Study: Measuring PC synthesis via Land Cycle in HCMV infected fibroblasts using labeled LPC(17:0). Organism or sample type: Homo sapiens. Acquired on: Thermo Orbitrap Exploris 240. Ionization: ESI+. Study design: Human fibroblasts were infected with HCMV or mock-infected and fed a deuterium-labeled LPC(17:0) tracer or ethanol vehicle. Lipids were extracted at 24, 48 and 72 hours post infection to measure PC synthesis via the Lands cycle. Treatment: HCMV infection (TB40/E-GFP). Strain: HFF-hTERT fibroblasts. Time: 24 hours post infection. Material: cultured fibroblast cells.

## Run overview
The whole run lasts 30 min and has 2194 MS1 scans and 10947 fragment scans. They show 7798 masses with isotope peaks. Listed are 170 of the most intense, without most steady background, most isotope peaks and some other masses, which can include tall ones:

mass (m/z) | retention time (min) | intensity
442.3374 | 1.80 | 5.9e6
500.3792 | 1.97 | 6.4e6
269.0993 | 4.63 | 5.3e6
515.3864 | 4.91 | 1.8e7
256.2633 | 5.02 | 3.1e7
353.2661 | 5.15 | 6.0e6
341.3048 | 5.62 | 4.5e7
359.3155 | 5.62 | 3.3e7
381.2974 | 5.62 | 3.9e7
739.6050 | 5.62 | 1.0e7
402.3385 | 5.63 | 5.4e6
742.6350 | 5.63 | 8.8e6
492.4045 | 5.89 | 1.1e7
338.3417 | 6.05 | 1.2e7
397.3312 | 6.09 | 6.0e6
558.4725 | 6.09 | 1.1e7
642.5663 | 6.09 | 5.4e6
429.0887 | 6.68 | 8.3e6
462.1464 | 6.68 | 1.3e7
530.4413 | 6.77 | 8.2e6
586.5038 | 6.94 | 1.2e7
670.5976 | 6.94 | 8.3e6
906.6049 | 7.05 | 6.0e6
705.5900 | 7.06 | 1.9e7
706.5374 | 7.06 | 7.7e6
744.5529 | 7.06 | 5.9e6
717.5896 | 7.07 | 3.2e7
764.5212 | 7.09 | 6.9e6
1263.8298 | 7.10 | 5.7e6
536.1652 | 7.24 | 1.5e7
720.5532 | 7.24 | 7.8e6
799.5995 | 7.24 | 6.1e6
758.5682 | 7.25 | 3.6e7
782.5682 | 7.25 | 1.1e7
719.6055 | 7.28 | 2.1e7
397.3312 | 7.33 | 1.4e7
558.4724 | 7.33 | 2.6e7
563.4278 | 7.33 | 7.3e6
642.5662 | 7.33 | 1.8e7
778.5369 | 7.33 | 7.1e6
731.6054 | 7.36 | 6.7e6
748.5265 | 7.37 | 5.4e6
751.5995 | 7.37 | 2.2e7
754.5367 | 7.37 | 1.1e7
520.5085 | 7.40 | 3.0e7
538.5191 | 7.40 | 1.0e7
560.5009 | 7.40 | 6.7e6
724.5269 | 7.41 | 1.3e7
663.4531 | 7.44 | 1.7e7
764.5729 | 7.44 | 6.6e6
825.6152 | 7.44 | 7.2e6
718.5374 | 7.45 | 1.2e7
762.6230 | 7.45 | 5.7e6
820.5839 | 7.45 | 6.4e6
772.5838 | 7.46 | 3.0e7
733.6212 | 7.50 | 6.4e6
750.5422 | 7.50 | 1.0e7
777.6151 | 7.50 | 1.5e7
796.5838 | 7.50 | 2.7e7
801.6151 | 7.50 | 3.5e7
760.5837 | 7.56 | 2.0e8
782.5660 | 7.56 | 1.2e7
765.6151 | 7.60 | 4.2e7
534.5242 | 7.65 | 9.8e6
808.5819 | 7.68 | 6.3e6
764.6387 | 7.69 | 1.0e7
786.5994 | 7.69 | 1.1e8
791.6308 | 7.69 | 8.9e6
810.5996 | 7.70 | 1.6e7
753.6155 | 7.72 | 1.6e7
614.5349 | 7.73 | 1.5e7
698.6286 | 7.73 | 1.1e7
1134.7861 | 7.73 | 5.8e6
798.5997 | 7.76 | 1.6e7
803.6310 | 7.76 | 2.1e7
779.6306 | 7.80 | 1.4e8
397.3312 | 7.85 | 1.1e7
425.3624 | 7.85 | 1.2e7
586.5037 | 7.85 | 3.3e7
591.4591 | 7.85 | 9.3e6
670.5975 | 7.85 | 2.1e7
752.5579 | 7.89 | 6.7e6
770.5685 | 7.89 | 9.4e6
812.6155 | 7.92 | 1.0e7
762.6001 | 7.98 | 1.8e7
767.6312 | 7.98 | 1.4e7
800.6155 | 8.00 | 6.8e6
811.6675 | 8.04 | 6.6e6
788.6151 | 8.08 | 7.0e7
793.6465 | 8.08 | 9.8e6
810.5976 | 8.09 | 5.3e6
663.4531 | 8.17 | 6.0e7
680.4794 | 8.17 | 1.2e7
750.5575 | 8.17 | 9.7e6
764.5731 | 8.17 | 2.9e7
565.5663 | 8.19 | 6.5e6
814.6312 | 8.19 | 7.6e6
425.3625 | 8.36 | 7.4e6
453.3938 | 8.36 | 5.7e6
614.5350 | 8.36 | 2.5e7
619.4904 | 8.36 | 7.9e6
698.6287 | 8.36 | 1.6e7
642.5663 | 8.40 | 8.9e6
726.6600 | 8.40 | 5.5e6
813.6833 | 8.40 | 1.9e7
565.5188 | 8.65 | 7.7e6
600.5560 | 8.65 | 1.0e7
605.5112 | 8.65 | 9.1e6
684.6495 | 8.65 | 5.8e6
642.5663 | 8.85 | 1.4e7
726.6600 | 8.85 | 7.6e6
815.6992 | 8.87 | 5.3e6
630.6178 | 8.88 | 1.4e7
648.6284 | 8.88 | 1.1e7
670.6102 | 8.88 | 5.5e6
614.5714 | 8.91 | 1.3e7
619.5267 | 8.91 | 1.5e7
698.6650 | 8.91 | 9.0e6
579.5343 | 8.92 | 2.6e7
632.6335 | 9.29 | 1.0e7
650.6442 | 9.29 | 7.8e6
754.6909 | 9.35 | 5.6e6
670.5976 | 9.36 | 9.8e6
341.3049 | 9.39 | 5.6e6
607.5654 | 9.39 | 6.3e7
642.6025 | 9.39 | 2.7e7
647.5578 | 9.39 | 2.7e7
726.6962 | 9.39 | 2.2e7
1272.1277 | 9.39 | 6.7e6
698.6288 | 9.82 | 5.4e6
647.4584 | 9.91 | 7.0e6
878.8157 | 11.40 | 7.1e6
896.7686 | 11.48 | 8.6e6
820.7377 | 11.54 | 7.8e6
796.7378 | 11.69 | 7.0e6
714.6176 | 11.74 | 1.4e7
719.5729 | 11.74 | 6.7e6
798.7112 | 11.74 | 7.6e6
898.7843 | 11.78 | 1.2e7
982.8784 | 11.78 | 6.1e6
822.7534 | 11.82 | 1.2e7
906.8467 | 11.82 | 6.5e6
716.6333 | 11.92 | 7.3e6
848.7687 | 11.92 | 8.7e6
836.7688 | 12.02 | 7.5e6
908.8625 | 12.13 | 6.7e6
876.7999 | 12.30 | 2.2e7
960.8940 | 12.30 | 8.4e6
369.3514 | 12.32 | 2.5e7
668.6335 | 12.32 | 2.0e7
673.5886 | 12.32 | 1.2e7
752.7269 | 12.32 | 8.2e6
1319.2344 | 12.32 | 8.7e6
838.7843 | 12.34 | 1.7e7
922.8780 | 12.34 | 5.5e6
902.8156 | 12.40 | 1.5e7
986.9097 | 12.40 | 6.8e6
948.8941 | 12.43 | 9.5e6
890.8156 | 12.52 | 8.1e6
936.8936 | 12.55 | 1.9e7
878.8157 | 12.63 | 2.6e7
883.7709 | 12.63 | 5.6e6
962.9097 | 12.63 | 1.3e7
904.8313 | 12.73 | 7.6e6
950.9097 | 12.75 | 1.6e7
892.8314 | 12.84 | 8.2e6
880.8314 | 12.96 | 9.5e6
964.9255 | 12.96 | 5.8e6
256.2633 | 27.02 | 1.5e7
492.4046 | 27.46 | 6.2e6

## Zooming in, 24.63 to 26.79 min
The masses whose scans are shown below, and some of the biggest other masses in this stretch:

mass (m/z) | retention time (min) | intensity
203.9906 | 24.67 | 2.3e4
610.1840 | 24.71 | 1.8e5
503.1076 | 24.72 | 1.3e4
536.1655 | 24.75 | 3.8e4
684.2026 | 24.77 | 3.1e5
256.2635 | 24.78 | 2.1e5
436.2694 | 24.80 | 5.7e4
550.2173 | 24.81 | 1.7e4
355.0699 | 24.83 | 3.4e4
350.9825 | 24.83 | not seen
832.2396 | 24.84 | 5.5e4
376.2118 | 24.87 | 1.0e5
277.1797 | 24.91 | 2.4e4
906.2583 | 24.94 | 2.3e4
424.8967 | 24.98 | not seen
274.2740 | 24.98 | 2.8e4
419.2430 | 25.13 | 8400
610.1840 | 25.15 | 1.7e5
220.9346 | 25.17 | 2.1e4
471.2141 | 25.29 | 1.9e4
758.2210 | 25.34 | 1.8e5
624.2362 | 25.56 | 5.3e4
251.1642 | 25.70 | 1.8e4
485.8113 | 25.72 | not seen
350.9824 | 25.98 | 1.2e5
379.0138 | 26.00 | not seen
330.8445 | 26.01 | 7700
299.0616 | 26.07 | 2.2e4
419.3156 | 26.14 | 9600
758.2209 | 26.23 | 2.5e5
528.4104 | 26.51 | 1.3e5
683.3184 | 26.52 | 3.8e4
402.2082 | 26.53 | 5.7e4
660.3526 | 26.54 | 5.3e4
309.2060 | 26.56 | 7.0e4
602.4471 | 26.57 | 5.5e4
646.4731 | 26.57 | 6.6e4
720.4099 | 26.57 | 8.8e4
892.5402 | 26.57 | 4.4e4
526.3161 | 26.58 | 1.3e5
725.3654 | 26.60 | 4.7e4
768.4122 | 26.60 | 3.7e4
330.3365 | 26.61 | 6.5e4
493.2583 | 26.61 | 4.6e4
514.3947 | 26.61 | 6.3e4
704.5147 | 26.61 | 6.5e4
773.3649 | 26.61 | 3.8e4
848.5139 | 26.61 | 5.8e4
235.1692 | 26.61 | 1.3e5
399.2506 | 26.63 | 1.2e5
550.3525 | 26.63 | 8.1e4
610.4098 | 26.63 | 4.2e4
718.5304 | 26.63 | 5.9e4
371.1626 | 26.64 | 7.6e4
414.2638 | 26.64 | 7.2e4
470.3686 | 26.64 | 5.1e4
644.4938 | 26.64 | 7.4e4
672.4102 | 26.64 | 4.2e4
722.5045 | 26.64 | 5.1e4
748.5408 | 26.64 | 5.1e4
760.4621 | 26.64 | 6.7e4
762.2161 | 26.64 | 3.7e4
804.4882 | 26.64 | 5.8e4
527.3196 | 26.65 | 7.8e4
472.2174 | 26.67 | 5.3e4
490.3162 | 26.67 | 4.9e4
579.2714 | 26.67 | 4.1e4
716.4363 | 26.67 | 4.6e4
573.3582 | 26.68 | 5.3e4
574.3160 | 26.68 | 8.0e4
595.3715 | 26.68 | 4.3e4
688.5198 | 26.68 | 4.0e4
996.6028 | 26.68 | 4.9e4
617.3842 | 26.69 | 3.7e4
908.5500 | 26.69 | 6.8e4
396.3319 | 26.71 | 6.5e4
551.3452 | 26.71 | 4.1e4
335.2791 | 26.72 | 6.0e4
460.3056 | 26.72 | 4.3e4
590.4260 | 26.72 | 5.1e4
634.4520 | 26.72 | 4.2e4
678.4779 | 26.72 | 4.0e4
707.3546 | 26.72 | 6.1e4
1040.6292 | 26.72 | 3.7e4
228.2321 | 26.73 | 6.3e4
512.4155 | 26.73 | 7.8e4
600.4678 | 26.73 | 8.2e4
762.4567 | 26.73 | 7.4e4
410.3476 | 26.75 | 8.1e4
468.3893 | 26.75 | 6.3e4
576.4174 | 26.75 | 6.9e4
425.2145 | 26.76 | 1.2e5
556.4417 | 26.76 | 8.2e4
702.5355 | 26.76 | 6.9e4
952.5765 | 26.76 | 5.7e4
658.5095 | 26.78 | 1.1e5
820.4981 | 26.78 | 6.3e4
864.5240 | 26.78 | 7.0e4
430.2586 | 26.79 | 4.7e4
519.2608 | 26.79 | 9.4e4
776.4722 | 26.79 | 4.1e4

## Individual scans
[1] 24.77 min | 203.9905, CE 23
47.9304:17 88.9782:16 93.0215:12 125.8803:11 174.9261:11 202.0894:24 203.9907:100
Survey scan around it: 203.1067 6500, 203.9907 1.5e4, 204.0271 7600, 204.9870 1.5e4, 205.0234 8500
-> Reads as inorganic or metal-containing ion. Estimated probability 0.65.

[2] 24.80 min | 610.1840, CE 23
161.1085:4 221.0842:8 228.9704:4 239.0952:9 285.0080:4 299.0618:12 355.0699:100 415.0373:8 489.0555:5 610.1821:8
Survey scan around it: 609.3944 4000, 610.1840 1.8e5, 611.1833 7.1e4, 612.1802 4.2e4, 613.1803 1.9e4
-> Reads as siloxane background ion. Estimated probability 0.95.

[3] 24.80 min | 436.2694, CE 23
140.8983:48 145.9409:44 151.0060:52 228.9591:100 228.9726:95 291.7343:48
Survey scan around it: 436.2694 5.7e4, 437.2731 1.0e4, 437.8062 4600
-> Tentative composition C24H38NO6+. A better scan would help confirm this. Some main peaks are unassigned, so the spectrum may be mixed.

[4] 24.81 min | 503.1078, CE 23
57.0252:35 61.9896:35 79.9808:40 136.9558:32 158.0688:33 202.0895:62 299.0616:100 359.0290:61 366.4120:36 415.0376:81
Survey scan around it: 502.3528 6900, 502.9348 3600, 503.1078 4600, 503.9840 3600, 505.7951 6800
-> Reads as siloxane background ion. A better scan would help confirm this. Estimated probability 0.93.

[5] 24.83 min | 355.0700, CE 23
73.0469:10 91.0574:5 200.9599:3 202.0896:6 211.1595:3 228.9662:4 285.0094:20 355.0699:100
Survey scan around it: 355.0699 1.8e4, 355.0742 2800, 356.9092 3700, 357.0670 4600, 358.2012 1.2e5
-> Reads as siloxane background ion. Estimated probability 0.95.

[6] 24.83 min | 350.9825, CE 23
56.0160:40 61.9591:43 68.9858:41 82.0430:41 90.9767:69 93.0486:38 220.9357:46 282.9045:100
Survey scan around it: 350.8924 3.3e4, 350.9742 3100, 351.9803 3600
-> Reads as inorganic or metal-containing ion. Estimated probability 0.65.

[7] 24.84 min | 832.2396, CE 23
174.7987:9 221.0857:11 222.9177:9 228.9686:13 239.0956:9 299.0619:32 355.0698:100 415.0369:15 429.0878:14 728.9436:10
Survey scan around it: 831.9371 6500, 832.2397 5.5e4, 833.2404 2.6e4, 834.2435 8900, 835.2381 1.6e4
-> Reads as siloxane background ion. A better scan would help confirm this. Estimated probability 0.93.

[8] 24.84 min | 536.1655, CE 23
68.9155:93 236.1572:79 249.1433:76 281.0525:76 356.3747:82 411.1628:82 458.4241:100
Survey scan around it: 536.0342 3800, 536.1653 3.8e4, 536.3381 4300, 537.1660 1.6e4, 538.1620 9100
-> Reads as siloxane background ion. A better scan would help confirm this. Estimated probability 0.93.

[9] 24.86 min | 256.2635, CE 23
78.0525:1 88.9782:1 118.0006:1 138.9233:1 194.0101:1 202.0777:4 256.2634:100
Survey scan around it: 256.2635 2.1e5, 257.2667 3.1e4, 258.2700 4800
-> Tentative composition C16H34NO+. Another ion of the same compound would help confirm this.

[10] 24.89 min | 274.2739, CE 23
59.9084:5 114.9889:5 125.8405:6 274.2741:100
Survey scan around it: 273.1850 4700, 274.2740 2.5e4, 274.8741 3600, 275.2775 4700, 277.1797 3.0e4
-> Tentative composition C16H36NO2+.

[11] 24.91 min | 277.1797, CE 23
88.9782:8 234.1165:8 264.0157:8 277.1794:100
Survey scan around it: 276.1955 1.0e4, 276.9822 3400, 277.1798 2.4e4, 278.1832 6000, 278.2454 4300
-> Tentative composition C17H25O3+. A better scan would help confirm this.

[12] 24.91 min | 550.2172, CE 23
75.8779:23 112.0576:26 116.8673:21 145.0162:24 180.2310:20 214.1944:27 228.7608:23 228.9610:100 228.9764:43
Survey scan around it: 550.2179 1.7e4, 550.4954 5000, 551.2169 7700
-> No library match. Candidate ion formulas, none certain: C20H42NO12P2+, score 0.15.

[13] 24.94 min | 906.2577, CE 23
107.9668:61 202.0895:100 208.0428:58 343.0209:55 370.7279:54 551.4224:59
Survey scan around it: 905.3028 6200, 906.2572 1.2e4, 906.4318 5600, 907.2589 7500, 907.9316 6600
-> Reads as siloxane background ion. A better scan would help confirm this. Estimated probability 0.93.

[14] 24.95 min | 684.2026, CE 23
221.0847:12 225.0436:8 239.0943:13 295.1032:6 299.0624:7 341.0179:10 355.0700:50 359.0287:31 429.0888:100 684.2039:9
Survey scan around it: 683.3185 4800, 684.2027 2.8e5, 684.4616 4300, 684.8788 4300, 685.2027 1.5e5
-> Reads as siloxane background ion. Estimated probability 0.95.

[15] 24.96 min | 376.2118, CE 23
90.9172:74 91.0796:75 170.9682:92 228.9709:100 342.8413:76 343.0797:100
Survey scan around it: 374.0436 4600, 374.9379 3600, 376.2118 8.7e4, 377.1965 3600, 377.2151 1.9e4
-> Tentative composition C21H30NO5+. A better scan would help confirm this. Some main peaks are unassigned, so the spectrum may be mixed.

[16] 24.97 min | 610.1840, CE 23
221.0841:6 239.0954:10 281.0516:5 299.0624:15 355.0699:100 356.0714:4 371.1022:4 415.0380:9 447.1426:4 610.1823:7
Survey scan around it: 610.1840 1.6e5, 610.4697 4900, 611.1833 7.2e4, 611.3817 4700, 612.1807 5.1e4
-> Reads as siloxane background ion. Estimated probability 0.95.

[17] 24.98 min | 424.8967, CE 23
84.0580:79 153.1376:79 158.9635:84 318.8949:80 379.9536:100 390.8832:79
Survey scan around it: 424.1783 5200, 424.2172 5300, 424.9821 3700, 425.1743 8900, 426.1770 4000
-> Reads as inorganic or metal-containing ion. Estimated probability 0.65.

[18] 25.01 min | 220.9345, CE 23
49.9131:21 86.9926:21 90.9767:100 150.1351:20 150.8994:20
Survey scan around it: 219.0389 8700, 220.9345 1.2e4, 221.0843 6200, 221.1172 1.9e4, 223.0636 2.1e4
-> Reads as inorganic or metal-containing ion. Estimated probability 0.65. The spectrum may be mixed.

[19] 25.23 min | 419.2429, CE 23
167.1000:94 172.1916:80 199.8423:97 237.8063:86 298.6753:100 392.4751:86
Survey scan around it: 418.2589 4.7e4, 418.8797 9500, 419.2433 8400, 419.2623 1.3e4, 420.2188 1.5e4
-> Tentative composition C24H35O6+. Another ion of the same compound would help confirm this. Some main peaks are unassigned, so the spectrum may be mixed. The spectrum may be mixed.

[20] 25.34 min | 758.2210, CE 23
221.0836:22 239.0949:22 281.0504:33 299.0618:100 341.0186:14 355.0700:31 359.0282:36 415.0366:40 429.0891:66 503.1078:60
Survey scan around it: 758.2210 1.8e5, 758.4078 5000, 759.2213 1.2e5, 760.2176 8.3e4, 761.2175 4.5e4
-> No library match. Formula: undetermined.

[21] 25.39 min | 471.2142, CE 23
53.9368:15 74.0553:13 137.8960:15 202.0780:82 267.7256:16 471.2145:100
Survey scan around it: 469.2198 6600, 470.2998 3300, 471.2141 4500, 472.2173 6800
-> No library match. Formula: undetermined.

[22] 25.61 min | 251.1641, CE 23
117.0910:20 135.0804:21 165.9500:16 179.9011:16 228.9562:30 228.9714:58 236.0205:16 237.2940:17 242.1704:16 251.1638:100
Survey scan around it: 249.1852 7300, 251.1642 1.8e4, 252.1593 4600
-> Tentative composition C15H23O3+. A better scan would help confirm this.

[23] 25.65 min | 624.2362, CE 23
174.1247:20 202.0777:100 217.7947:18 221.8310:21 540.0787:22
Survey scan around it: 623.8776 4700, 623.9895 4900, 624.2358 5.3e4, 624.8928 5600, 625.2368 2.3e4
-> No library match. Candidate ion formulas, none certain: C33H39NO9P+, score 0.11.

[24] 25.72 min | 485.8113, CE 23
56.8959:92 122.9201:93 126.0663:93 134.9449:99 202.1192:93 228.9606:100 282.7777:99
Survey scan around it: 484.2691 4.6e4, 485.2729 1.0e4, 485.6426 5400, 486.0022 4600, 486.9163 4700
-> Reads as inorganic or metal-containing ion. Estimated probability 0.65.

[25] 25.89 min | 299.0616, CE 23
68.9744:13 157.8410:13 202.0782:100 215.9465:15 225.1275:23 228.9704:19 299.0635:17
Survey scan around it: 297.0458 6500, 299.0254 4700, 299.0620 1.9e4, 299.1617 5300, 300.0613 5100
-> Tentative composition C9H15O11+. May be an in-source fragment. Some main peaks are unassigned, so the spectrum may be mixed.

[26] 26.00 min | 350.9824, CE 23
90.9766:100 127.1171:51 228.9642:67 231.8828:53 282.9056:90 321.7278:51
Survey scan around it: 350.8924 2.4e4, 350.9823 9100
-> Reads as inorganic or metal-containing ion. Estimated probability 0.65. The spectrum may be mixed.

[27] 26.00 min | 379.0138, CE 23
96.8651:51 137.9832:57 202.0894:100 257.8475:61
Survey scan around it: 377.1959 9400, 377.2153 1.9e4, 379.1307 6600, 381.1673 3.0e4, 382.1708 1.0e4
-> Reads as inorganic or metal-containing ion. Estimated probability 0.65.

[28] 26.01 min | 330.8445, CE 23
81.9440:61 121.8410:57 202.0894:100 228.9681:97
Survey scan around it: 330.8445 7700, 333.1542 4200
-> Reads as inorganic or metal-containing ion. Estimated probability 0.65.

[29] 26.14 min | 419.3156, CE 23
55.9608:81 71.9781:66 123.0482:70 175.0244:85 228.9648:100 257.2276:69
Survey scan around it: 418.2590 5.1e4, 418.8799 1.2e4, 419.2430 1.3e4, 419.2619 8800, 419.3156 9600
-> Tentative composition C26H43O4+. A better scan would help confirm this. Some main peaks are unassigned, so the spectrum may be mixed. The spectrum may be mixed.

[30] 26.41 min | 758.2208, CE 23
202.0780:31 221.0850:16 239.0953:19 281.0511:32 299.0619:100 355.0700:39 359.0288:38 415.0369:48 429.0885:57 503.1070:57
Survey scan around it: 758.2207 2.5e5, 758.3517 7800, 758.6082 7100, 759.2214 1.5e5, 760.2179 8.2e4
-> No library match. Formula: undetermined.

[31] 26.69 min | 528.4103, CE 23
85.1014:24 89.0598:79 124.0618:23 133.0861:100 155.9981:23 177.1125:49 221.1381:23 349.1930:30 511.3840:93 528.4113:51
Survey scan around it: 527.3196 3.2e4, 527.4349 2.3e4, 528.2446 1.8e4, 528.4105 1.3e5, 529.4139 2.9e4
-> Tentatively CCCCCCCCCCOCCOCCOCCOCCOCCOCCOCCOCCO or a related isomer (C26H54O9, [M+NH4]+). Estimated probability 0.52.
Peak assignments: 85.1014: C6H13+ | 89.0598: C4H9O2+ | 133.0861: C6H13O3+ | 177.1125: C8H17O4+ | 221.1381: C10H21O5+ | 511.3840: C26H55O9+ loss of NH3 | 528.4113: C26H58NO9+ (precursor)
Structure candidates for C26H54O9 [M+NH4]+, most likely first: CCCCCCCCCCOCCOCCOCCOCCOCCOCCOCCOCCO, p=0.34 | CC(C)CCCCCCCOCCOCCOCCOCCOCCOCCOCCOCCO, p=0.04 | something else, p=0.62

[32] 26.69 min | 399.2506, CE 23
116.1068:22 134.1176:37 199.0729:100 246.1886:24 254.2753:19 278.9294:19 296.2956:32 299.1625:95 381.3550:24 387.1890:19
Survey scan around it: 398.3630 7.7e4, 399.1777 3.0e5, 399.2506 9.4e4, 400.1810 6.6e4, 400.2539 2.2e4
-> Tentatively Tri(butoxyethyl)phosphate, CCCCOCCOP(=O)(OCCOCCCC)OCCOCCCC (C18H39O7P, [M+H]+). The spectrum may be mixed.

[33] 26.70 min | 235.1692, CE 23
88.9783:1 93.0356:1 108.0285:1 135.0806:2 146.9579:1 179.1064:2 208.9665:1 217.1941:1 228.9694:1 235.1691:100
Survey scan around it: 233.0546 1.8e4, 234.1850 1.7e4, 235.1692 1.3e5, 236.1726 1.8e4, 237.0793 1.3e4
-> Tentative composition C15H23O2+.

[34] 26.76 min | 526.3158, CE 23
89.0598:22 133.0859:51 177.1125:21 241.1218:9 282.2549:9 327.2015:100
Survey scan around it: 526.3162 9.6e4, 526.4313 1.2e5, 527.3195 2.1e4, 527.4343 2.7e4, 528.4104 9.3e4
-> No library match. Candidate ion formulas, none certain: C26H49NNaO6S+, score 0.08. The spectrum may be mixed.

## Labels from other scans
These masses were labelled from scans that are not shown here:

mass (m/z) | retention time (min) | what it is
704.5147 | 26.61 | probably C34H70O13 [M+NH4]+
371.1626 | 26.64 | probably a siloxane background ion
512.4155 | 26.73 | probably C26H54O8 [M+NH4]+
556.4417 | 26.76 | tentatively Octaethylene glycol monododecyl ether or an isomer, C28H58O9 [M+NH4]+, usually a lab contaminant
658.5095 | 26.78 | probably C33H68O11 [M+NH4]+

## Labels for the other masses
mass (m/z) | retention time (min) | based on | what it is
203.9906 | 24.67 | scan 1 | probably an inorganic or metal-containing ion
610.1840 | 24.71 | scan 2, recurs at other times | probably a siloxane background ion (perhaps background, or a peak's tail)
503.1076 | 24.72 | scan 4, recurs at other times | probably a siloxane background ion (perhaps background, or a peak's tail)
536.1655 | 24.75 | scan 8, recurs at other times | probably a siloxane background ion (perhaps background, or a peak's tail)
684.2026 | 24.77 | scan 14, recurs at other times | probably a siloxane background ion (perhaps background, or a peak's tail)
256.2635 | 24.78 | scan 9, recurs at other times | tentatively C16H34NO+ (perhaps background, or a peak's tail)
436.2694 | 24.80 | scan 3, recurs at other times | tentatively C24H38NO6+ (the spectrum may be mixed) (perhaps background, or a peak's tail)
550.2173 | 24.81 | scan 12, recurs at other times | unknown (perhaps background, or a peak's tail)
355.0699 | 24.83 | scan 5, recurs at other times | probably a siloxane background ion (perhaps background, or a peak's tail)
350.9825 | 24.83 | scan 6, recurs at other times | probably an inorganic or metal-containing ion (not in the survey scan, so doubtful) (perhaps background, or a peak's tail)
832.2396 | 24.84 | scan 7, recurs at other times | probably a siloxane background ion (perhaps background, or a peak's tail)
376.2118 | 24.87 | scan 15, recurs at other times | tentatively C21H30NO5+ (the spectrum may be mixed) (perhaps background, or a peak's tail)
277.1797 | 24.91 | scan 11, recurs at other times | tentatively C17H25O3+ (perhaps background, or a peak's tail)
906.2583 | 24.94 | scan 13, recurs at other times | probably a siloxane background ion (perhaps background, or a peak's tail)
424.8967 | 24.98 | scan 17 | probably an inorganic or metal-containing ion (not in the survey scan, so doubtful)
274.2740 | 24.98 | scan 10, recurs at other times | tentatively C16H36NO2+ (perhaps background, or a peak's tail)
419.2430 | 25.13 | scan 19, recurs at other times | tentatively C24H35O6+ (the spectrum may be mixed) (perhaps background, or a peak's tail)
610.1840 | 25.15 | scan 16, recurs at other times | probably a siloxane background ion (perhaps background, or a peak's tail)
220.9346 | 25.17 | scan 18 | probably an inorganic or metal-containing ion
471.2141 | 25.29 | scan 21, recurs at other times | unknown (perhaps background, or a peak's tail)
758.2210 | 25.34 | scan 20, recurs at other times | unknown (perhaps background, or a peak's tail)
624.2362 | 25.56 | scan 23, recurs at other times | unknown (perhaps background, or a peak's tail)
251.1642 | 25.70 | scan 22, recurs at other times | tentatively C15H23O3+ (perhaps background, or a peak's tail)
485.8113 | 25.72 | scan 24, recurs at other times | probably an inorganic or metal-containing ion (not in the survey scan, so doubtful) (perhaps background, or a peak's tail)
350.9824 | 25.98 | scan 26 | probably an inorganic or metal-containing ion
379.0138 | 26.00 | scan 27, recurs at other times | probably an inorganic or metal-containing ion (not in the survey scan, so doubtful) (perhaps background, or a peak's tail)
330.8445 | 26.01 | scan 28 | probably an inorganic or metal-containing ion
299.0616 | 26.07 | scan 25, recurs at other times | tentatively C9H15O11+ (the spectrum may be mixed) (perhaps background, or a peak's tail)
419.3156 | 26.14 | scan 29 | tentatively C26H43O4+ (the spectrum may be mixed)
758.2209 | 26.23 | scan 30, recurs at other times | unknown (perhaps background, or a peak's tail)
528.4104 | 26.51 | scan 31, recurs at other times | tentatively CCCCCCCCCCOCCOCCOCCOCCOCCOCCOCCOCCO or an isomer, C26H54O9 [M+NH4]+, usually a lab contaminant (perhaps background, or a peak's tail)
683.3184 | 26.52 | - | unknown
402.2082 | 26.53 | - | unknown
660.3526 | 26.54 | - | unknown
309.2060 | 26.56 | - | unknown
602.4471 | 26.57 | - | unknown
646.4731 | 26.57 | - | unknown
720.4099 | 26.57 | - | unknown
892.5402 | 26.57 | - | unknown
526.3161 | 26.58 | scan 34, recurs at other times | unknown (perhaps background, or a peak's tail)
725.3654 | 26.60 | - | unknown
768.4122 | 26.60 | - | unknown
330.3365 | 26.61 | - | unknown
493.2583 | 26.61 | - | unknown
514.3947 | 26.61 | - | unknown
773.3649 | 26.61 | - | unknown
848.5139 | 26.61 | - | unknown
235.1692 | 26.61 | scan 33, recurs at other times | tentatively C15H23O2+ (perhaps background, or a peak's tail)
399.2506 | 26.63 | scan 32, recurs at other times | tentatively Tri(butoxyethyl)phosphate, C18H39O7P [M+H]+ (the spectrum may be mixed), usually a lab contaminant (perhaps background, or a peak's tail)
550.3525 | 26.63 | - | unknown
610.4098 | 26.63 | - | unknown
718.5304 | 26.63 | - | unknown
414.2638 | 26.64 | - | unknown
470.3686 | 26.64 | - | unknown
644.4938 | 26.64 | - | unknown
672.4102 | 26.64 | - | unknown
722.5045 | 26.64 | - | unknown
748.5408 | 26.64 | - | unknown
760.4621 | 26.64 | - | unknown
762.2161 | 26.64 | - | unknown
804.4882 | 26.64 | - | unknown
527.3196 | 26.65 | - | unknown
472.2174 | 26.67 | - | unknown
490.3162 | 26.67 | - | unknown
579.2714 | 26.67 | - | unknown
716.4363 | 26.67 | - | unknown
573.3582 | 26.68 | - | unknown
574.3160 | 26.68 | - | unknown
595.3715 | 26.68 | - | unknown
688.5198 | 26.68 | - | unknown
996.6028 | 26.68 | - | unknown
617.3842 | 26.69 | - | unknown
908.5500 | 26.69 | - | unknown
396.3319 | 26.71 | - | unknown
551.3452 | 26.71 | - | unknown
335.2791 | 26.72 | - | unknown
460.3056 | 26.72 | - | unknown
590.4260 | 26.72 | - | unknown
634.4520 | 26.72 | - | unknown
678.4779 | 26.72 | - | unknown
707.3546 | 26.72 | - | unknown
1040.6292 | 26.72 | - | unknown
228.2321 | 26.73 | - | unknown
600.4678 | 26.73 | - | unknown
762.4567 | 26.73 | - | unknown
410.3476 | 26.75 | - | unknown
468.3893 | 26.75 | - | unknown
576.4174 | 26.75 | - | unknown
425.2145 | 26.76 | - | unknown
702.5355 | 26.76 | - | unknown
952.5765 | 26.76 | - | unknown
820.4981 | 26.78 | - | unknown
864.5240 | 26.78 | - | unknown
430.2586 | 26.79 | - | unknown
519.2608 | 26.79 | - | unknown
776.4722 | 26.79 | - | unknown